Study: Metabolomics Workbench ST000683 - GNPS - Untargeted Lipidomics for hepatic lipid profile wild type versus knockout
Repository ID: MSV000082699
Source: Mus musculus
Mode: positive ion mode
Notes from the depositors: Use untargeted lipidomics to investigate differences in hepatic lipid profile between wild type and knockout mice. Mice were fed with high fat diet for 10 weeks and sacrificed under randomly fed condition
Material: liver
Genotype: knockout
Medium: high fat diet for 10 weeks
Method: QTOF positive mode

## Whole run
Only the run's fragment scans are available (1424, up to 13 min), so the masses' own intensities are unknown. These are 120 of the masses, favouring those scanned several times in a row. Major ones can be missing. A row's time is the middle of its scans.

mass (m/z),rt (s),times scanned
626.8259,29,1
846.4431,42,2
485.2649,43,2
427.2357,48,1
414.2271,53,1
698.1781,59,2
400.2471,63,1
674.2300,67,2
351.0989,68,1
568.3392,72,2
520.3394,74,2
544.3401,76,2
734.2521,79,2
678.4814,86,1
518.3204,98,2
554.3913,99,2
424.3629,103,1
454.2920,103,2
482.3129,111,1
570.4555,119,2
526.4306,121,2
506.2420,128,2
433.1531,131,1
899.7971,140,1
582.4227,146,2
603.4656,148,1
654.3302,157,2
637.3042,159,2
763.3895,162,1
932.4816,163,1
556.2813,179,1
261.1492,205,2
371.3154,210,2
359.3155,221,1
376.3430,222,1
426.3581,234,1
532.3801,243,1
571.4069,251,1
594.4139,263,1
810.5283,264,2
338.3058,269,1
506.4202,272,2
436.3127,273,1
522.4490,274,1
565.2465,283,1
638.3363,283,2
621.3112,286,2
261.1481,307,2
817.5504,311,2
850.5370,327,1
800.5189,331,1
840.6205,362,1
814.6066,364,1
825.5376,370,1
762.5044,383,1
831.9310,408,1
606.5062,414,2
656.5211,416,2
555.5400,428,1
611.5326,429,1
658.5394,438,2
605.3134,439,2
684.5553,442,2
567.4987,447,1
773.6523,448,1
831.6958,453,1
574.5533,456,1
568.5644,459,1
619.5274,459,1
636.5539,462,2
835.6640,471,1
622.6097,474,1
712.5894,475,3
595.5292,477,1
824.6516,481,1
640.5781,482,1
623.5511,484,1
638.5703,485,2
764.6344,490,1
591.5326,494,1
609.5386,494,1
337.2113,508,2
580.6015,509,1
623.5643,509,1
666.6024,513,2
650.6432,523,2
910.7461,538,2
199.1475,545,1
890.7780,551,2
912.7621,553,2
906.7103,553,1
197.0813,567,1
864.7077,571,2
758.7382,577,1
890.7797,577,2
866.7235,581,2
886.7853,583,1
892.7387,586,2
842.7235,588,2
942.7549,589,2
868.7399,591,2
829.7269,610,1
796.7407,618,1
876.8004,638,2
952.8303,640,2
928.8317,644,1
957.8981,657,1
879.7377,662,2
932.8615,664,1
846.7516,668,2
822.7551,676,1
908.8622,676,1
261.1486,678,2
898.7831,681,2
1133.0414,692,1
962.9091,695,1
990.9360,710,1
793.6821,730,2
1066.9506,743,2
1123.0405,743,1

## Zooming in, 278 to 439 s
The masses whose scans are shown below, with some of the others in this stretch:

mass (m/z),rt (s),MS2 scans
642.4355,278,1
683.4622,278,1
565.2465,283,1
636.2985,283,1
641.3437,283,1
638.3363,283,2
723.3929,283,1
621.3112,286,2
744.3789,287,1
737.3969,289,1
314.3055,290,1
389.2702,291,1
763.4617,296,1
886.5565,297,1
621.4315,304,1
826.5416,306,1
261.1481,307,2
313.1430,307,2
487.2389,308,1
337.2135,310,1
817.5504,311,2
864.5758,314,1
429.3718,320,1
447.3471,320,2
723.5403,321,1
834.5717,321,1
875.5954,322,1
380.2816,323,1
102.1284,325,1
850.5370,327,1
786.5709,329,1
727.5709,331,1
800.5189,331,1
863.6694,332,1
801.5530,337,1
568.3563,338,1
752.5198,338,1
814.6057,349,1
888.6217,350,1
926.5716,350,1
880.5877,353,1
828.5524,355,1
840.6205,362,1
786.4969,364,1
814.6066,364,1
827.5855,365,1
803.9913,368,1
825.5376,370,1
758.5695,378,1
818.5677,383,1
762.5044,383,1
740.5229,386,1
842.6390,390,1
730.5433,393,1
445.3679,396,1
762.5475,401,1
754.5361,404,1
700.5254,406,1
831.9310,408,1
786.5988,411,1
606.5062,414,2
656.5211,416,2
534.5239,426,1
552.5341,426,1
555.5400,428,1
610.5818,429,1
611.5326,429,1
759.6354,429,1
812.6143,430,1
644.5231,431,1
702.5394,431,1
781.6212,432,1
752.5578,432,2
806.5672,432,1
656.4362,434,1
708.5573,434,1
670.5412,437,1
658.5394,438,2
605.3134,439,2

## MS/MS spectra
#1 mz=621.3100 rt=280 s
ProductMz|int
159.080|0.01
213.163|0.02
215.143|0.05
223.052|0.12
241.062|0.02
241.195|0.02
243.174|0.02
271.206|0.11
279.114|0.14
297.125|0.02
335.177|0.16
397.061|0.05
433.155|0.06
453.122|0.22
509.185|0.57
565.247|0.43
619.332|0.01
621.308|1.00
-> Likely formula C33H50O7P2 ([M+H]+, ion C33H51O7P2+). (p = 0.95). Class: Benzene and substituted derivatives.
Peaks: 621.308: C33H51O7P2+ precursor; 565.247: C29H43O7P2+ (loss of C4H8); 509.185: C25H35O7P2+ (loss of C8H16); 453.122: C21H27O7P2+ (loss of C12H24); 433.155: C19H31O7P2+ (loss of C14H20); 397.061: C17H19O7P2+; 271.206: C19H27O+; 223.052: C11H12O3P+; 215.143: C15H19O+

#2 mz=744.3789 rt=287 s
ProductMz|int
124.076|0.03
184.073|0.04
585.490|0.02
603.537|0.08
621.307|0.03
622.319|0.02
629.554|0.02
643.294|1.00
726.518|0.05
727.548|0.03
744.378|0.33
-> Formula candidates: C36H58NO15+, score 0.10.

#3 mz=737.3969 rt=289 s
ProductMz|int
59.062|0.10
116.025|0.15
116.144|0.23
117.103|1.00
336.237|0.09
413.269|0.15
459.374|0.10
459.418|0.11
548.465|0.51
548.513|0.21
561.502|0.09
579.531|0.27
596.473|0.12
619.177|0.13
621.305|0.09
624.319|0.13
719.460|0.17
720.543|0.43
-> Fragments with one fitting formula: 117.103 C5H13N2O+, 116.144 C7H18N+.

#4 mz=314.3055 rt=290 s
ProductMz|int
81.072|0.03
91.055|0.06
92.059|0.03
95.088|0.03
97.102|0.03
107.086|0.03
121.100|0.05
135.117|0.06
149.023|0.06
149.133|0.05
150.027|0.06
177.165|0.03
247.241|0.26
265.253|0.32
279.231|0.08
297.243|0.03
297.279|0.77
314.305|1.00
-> Likely the lipid FA 18:1 methyl ester (C19H36O2, [M+NH4]+). (p = 0.71).
Peaks: 314.305: C19H40NO2+ precursor; 297.279: C19H37O2+ (loss of NH3); 265.253: C18H33O+; 247.241: C18H31+; 149.133: C11H17+; 135.117: C10H15+; 121.100: C9H13+; 97.102: C7H13+; 91.055: C7H7+

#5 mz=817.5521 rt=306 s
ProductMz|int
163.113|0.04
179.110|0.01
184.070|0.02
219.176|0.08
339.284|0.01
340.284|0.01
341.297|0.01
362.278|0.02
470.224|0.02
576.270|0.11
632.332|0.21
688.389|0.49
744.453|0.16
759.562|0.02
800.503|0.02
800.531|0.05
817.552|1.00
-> Tentative composition C48H73N4O7+. A better scan would help confirm this.

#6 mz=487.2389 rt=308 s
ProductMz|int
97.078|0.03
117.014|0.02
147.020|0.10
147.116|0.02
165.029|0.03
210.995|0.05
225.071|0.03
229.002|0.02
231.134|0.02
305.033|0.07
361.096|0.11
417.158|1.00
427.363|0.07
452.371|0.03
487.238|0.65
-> Likely formula C24H40O6P2 ([M+H]+, ion C24H41O6P2+). (p = 0.76).
Peaks: 487.238: C24H41O6P2+ precursor; 417.158: C19H31O6P2+ (loss of C5H10); 361.096: C15H23O6P2+ (loss of C9H18); 305.033: C11H15O6P2+ (loss of C13H26); 147.020: C5H8O3P+
Structure candidates for C24H40O6P2 [M+H]+, most likely first: 20% CC(C)(C)COP1OCC2(CO1)COP(Oc1ccc(C(C)(C)C)cc1C(C)(C)C)OC2 (in silico); 80% something else

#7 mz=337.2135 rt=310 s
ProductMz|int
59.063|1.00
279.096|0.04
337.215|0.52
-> Tentative composition C18H29N2O4+. Much of the strong signal is not assigned to this ion.

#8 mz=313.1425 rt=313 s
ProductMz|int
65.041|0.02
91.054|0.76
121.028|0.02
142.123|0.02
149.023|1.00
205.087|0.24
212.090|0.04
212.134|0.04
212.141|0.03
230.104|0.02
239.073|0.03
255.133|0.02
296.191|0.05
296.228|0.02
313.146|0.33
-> [M+H]+ of C19H20O4; probably Benzyl butyl phthalate, CCCCOC(=O)c1ccccc1C(=O)OCc1ccccc1 or a near isomer. (p = 0.80).
Peaks: 313.146: C19H21O4+ precursor; 205.087: C12H13O3+ (loss of C7H8O); 149.023: C8H5O3+ (loss of C11H16O); 91.054: C7H7+
Structure candidates for C19H20O4 [M+H]+, most likely first: 44% Benzyl butyl phthalate, CCCCOC(=O)c1ccccc1C(=O)OCc1ccccc1; 56% something else

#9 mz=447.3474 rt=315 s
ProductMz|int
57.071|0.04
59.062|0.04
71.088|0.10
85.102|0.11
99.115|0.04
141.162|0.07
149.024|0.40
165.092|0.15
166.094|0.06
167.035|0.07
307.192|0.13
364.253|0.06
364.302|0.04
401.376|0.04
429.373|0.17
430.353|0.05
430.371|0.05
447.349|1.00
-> Tentatively CC(CC(=O)OCC(C)(C)C)C1CCC2C3C(O)CC4CC(=O)CCC4(C)C3CCC12C or a related isomer (C28H46O4, [M+H]+). (p = 0.61).
Peaks: 447.349: C28H47O4+ precursor; 307.192: C18H27O4+ (loss of C10H20); 167.035: C8H7O4+; 165.092: C10H13O2+; 149.024: C8H5O3+; 85.102: C6H13+; 57.071: C4H9+
Structure candidates for C28H46O4 [M+H]+, most likely first: 17% CC(CC(=O)OCC(C)(C)C)C1CCC2C3C(O)CC4CC(=O)CCC4(C)C3CCC12C; 17% CC(CCC(=O)OC(C)(C)C)C1CCC2C3C(O)CC4CC(=O)CCC4(C)C3CCC12C; 5% Didecyl phthalate, CCCCCCCCCCOC(=O)c1ccccc1C(=O)OCCCCCCCCCC; 3% bis(2-propylheptyl) benzene-1,2-dicarboxylate, CCCCCC(CCC)COC(=O)c1ccccc1C(=O)OCC(CCC)CCCCC; 58% something else

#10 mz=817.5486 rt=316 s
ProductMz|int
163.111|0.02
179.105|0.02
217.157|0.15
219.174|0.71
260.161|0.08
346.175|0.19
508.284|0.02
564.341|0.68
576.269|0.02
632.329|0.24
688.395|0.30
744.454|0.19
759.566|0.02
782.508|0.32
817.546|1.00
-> Likely formula C48H69N3O7 ([M+NH4]+, ion C48H73N4O7+). (p = 0.74). Class: Benzene and substituted derivatives.
Peaks: 817.546: C48H73N4O7+ precursor; 782.508: C48H68N3O6+ (loss of H2O + NH3); 744.454: C44H62N3O7+ (loss of C4H11N); 688.395: C40H54N3O7+ (loss of C8H19N); 632.329: C36H46N3O7+ (loss of C12H27N); 564.341: C33H46N3O5+; 346.175: C18H24N3O4+; 260.161: C11H22N3O4+; 219.174: C15H23O+
Structure candidates for C48H69N3O7 [M+NH4]+, most likely first: 12% CC(C)(C)c1cc(Cn2c(=O)n(Cc3cc(C(C)(C)C)c(O)c(C(C)(C)C)c3)c(=O)n(C(O)c3cc(C(C)(C)C)c(O)c(C(C)(C)C)c3)c2=O)cc(C(C)(C)C)c1O (in silico); 4% CC(C)(C)c1cc(Cn2c(=O)n(Cc3cc(C(C)(C)C)c(O)c(C(C)(C)C)c3)c(=O)n(Cc3cc(C(C)(C)C)c(O)c(C(C)(C)CO)c3)c2=O)cc(C(C)(C)C)c1O (in silico); 84% something else

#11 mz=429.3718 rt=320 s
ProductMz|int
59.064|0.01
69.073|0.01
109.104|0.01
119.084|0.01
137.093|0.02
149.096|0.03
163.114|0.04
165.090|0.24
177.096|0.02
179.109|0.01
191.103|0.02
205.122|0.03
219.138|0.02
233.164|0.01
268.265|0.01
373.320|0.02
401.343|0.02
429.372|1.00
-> Composition C29H49O2+; not identified further. A better scan would help confirm this. (p = 0.93).
Peaks: 429.372: C29H49O2+ precursor; 401.343: C27H45O2+ (loss of C2H4); 219.138: C14H19O2+; 205.122: C13H17O2+; 165.090: C10H13O2+; 149.096: C10H13O+

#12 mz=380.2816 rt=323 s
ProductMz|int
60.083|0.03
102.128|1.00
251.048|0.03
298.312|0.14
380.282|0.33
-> Fragments with one fitting formula: 102.128 C6H16N+. Formula candidates: C19H42NO4S+, score 0.22; C22H38NO4+, score 0.14.

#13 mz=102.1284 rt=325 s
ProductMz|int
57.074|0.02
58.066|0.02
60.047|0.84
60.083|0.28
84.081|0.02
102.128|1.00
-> Tentative composition C6H16N+.

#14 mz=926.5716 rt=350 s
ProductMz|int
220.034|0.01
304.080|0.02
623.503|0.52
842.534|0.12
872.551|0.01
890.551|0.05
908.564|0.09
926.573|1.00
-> Tentative composition C47H86NNaO13P+. Another ion of the same compound would help confirm this. (p = 0.83).
Peaks: 926.573: C47H86NNaO13P+ precursor; 908.564: C47H84NNaO12P+ (loss of H2O)

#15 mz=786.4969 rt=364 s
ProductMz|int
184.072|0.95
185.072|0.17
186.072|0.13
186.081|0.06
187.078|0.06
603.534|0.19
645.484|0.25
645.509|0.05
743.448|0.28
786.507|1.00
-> Tentative composition C43H74NNaO8P+. Another ion of the same compound would help confirm this. (p = 0.75).
Peaks: 786.507: C43H74NNaO8P+ precursor; 743.448: C40H67NNaO8P+•; 184.072: C10H11NNaO+

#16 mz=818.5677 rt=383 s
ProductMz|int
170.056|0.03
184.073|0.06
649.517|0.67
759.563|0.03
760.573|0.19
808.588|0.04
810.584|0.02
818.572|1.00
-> Tentative composition C47H81NO8P+. (p = 0.85). Class: Glycerophospholipids.
Peaks: 818.572: C47H81NO8P+ precursor; 184.073: C5H15NO4P+

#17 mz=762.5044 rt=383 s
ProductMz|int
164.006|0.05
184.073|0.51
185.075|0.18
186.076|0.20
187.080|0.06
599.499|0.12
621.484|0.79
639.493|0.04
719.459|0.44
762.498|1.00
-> Tentative composition C41H74NNaO8P+. (p = 0.74). Class: Glycerophospholipids.
Peaks: 762.498: C41H74NNaO8P+ precursor; 719.459: C39H69NaO8P+ (loss of C2H5N); 621.484: C39H66NaO4+ (loss of C2H8NO4P); 186.076: C8H12NO4+

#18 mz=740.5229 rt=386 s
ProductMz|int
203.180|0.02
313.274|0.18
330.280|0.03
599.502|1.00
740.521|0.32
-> Lipid: PE 36:4 (C41H74NO8P, [M+H]+).
Peaks: 740.521: C41H75NO8P+ precursor; 599.502: C39H67O4+ (loss of C2H8NO4P); 313.274: C19H37O3+

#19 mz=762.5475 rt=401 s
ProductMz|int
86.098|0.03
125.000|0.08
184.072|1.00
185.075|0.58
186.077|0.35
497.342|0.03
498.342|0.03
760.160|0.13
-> Tentative composition C44H77NO7P+. (p = 0.78). Class: Glycerophospholipids.
Peaks: 186.077: C8H12NO4+; 184.072: C5H15NO4P+; 125.000: C2H6O4P+

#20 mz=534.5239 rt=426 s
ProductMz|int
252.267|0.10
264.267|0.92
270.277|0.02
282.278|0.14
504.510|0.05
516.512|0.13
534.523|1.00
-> Composition C35H68NO2+; not identified further. (p = 1.00).
Peaks: 534.523: C35H68NO2+ precursor; 516.512: C35H66NO+ (loss of H2O); 504.510: C34H66NO+ (loss of CH2O); 282.278: C18H36NO+; 264.267: C18H34N+; 252.267: C17H34N+

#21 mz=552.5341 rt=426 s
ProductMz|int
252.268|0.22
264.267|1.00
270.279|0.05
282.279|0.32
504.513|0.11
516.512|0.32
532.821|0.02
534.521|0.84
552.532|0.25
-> [M+H]+ of Cer 18:1;O2/17:0, C35H69NO3 (rule-based lipid annotation).
Peaks: 552.532: C35H70NO3+ precursor; 534.521: C35H68NO2+ (loss of H2O); 516.512: C35H66NO+ (loss of 2 H2O); 504.513: C34H66NO+ (loss of CH4O2); 282.279: C18H36NO+; 270.279: C17H36NO+; 264.267: C18H34N+; 252.268: C17H34N+

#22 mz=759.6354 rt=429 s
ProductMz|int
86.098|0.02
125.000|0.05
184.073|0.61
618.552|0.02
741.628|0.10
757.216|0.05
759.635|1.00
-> Level 3: SM 38:1;O2 | C43H87N2O6P | [M+H]+.
Peaks: 759.635: C43H88N2O6P+ precursor; 741.628: C43H86N2O5P+ (loss of H2O); 184.073: C5H15NO4P+; 125.000: C2H6O4P+

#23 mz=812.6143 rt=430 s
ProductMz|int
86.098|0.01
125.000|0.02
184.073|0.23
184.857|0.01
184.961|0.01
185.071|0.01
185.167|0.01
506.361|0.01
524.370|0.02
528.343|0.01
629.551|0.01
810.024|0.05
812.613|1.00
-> Lipid: PC 38:3 (C46H86NO8P, [M+H]+).
Peaks: 812.613: C46H87NO8P+ precursor; 524.370: C26H55NO7P+; 184.073: C5H15NO4P+; 125.000: C2H6O4P+; 86.098: C5H12N+

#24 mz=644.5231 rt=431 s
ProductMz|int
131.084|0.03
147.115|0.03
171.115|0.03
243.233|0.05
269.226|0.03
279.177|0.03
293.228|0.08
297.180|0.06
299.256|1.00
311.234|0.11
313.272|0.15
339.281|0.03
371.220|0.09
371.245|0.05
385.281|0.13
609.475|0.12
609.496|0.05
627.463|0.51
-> Tentative composition C40H70NO5+.
Peaks: 313.272: C19H37O3+; 299.256: C18H35O3+; 293.228: C22H29+; 243.233: C15H31O2+

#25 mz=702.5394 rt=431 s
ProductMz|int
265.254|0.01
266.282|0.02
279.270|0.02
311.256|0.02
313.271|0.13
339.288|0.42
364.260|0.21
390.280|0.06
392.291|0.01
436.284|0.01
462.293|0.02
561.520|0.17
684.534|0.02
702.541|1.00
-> Likely formula C39H76NO7P ([M+H]+, ion C39H77NO7P+). (p = 1.00). Class: Glycerophospholipids.
Peaks: 702.541: C39H77NO7P+ precursor; 364.260: C18H39NO4P+; 339.288: C21H39O3+; 279.270: C19H35O+; 266.282: C18H36N+

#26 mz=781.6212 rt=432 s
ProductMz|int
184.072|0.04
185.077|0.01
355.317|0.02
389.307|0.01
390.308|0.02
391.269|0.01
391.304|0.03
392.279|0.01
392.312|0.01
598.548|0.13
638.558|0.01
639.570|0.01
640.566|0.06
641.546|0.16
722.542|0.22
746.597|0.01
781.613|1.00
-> Comes out with scan 22, and the two masses fit one molecule, C43H87N2O6P, as [M+H]+ there and [M+Na]+ here. Likely the lipid SM 38:1;O2 (C43H87N2O6P, [M+Na]+). (p = 0.90).
Peaks: 781.613: C43H87N2NaO6P+ precursor; 722.542: C40H78NNaO6P+ (loss of C3H9N); 392.312: C22H43NNaO3+

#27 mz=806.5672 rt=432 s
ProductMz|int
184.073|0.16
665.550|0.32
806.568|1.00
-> Composition C46H81NO8P+; not identified further. (p = 0.95). Class: Glycerophospholipids.
Peaks: 806.568: C46H81NO8P+ precursor; 665.550: C44H73O4+ (loss of C2H8NO4P); 184.073: C5H15NO4P+

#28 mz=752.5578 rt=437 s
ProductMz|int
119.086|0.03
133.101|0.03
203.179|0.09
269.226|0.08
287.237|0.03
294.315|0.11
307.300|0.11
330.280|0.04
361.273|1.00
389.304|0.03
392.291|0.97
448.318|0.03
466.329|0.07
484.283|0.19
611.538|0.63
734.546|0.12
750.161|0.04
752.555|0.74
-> [M+H]+ of PE O-38:5, C43H78NO7P. (p = 0.98).
Peaks: 752.555: C43H79NO7P+ precursor; 734.546: C43H77NO6P+ (loss of H2O); 611.538: C41H71O3+ (loss of C2H8NO4P); 484.283: C25H43NO6P+; 466.329: C23H49NO6P+; 392.291: C20H43NO4P+; 361.273: C23H37O3+; 307.300: C21H39O+; 294.315: C20H40N+; 269.226: C20H29+; 203.179: C15H23+

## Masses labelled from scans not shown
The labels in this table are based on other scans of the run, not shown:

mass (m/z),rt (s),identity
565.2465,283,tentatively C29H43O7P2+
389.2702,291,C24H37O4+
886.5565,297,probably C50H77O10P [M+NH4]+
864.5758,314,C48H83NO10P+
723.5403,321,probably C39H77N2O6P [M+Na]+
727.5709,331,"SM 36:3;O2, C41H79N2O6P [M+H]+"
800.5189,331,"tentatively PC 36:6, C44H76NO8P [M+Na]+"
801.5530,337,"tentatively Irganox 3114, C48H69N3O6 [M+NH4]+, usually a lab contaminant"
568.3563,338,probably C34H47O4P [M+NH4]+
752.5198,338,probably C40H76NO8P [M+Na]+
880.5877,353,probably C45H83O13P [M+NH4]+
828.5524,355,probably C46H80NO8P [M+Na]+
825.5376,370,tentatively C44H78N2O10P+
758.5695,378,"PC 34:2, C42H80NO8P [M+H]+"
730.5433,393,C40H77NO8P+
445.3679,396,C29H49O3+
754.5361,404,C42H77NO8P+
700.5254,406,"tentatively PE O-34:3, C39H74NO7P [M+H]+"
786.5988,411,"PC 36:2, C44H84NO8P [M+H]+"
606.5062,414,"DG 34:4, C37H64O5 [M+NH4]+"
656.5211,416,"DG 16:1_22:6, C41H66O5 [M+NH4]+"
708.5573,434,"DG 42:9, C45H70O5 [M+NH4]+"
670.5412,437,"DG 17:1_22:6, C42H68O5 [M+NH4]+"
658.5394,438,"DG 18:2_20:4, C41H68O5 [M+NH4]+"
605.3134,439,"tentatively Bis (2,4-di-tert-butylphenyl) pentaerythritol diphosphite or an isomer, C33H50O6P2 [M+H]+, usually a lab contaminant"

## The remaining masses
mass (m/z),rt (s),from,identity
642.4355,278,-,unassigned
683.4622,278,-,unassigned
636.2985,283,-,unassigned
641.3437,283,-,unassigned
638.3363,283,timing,probably [M+NH4]+ of the molecule that gives 621.3112 (C33H50O7P2)
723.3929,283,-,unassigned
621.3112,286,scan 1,probably C33H50O7P2 [M+H]+
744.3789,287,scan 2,unassigned
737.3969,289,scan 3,unassigned
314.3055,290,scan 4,"likely FA 18:1 methyl ester, C19H36O2 [M+NH4]+"
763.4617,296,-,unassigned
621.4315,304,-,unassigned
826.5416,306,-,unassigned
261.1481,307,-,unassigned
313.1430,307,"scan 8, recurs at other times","likely Benzyl butyl phthalate or an isomer, C19H20O4 [M+H]+, usually a lab contaminant (perhaps background, or a peak's tail)"
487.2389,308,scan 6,probably C24H40O6P2 [M+H]+
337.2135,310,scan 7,tentatively C18H29N2O4+ (the spectrum may be mixed)
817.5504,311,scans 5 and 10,probably C48H69N3O7 [M+NH4]+
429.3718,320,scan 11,probably C29H49O2+
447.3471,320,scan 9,"tentatively CC(CC(=O)OCC(C)(C)C)C1CCC2C3C(O)CC4CC(=O)CCC4(C)C3CCC12C or an isomer, C28H46O4 [M+H]+"
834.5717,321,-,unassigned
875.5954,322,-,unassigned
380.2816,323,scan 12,unassigned
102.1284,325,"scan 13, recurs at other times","tentatively C6H16N+ (perhaps background, or a peak's tail)"
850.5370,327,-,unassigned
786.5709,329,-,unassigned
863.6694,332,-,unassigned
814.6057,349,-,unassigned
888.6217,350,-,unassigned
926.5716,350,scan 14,tentatively C47H86NNaO13P+
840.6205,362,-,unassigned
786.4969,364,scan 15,tentatively C43H74NNaO8P+
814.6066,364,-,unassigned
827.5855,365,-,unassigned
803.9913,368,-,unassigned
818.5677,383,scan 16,tentatively C47H81NO8P+
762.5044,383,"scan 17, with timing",probably [M+Na]+ of the molecule that gives 740.5229 (PE 36:4)
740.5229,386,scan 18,"PE 36:4, C41H74NO8P [M+H]+"
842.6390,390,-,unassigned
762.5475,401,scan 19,tentatively C44H77NO7P+
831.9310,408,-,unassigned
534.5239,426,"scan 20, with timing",probably [M+H-H2O]+ of the molecule that gives 552.5341 (Cer 18:1;O2/17:0)
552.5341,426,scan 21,"Cer 18:1;O2/17:0, C35H69NO3 [M+H]+"
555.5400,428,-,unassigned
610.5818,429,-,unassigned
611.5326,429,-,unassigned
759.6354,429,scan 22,"SM 38:1;O2, C43H87N2O6P [M+H]+"
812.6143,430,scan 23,"PC 38:3, C46H86NO8P [M+H]+"
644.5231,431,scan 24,tentatively C40H70NO5+
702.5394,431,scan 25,probably C39H76NO7P [M+H]+
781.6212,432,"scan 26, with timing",probably [M+Na]+ of the molecule that gives 759.6354 (SM 38:1;O2)
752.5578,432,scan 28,"PE O-38:5, C43H78NO7P [M+H]+"
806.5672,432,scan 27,C46H81NO8P+
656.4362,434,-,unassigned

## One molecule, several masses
- At 286 s, 2 masses probably come from one molecule, C33H50O7P2: 621.3112 [M+H]+ and 638.3363 [M+NH4]+.
- At 386 s, 2 masses probably come from one molecule, PE 36:4 (C41H74NO8P): 740.5229 [M+H]+ and 762.5044 [M+Na]+.
- At 426 s, 2 masses probably come from one molecule, Cer 18:1;O2/17:0 (C35H69NO3): 552.5341 [M+H]+ and 534.5239 [M+H-H2O]+.
- At 429 s, 2 masses probably come from one molecule, SM 38:1;O2 (C43H87N2O6P): 759.6354 [M+H]+ and 781.6212 [M+Na]+.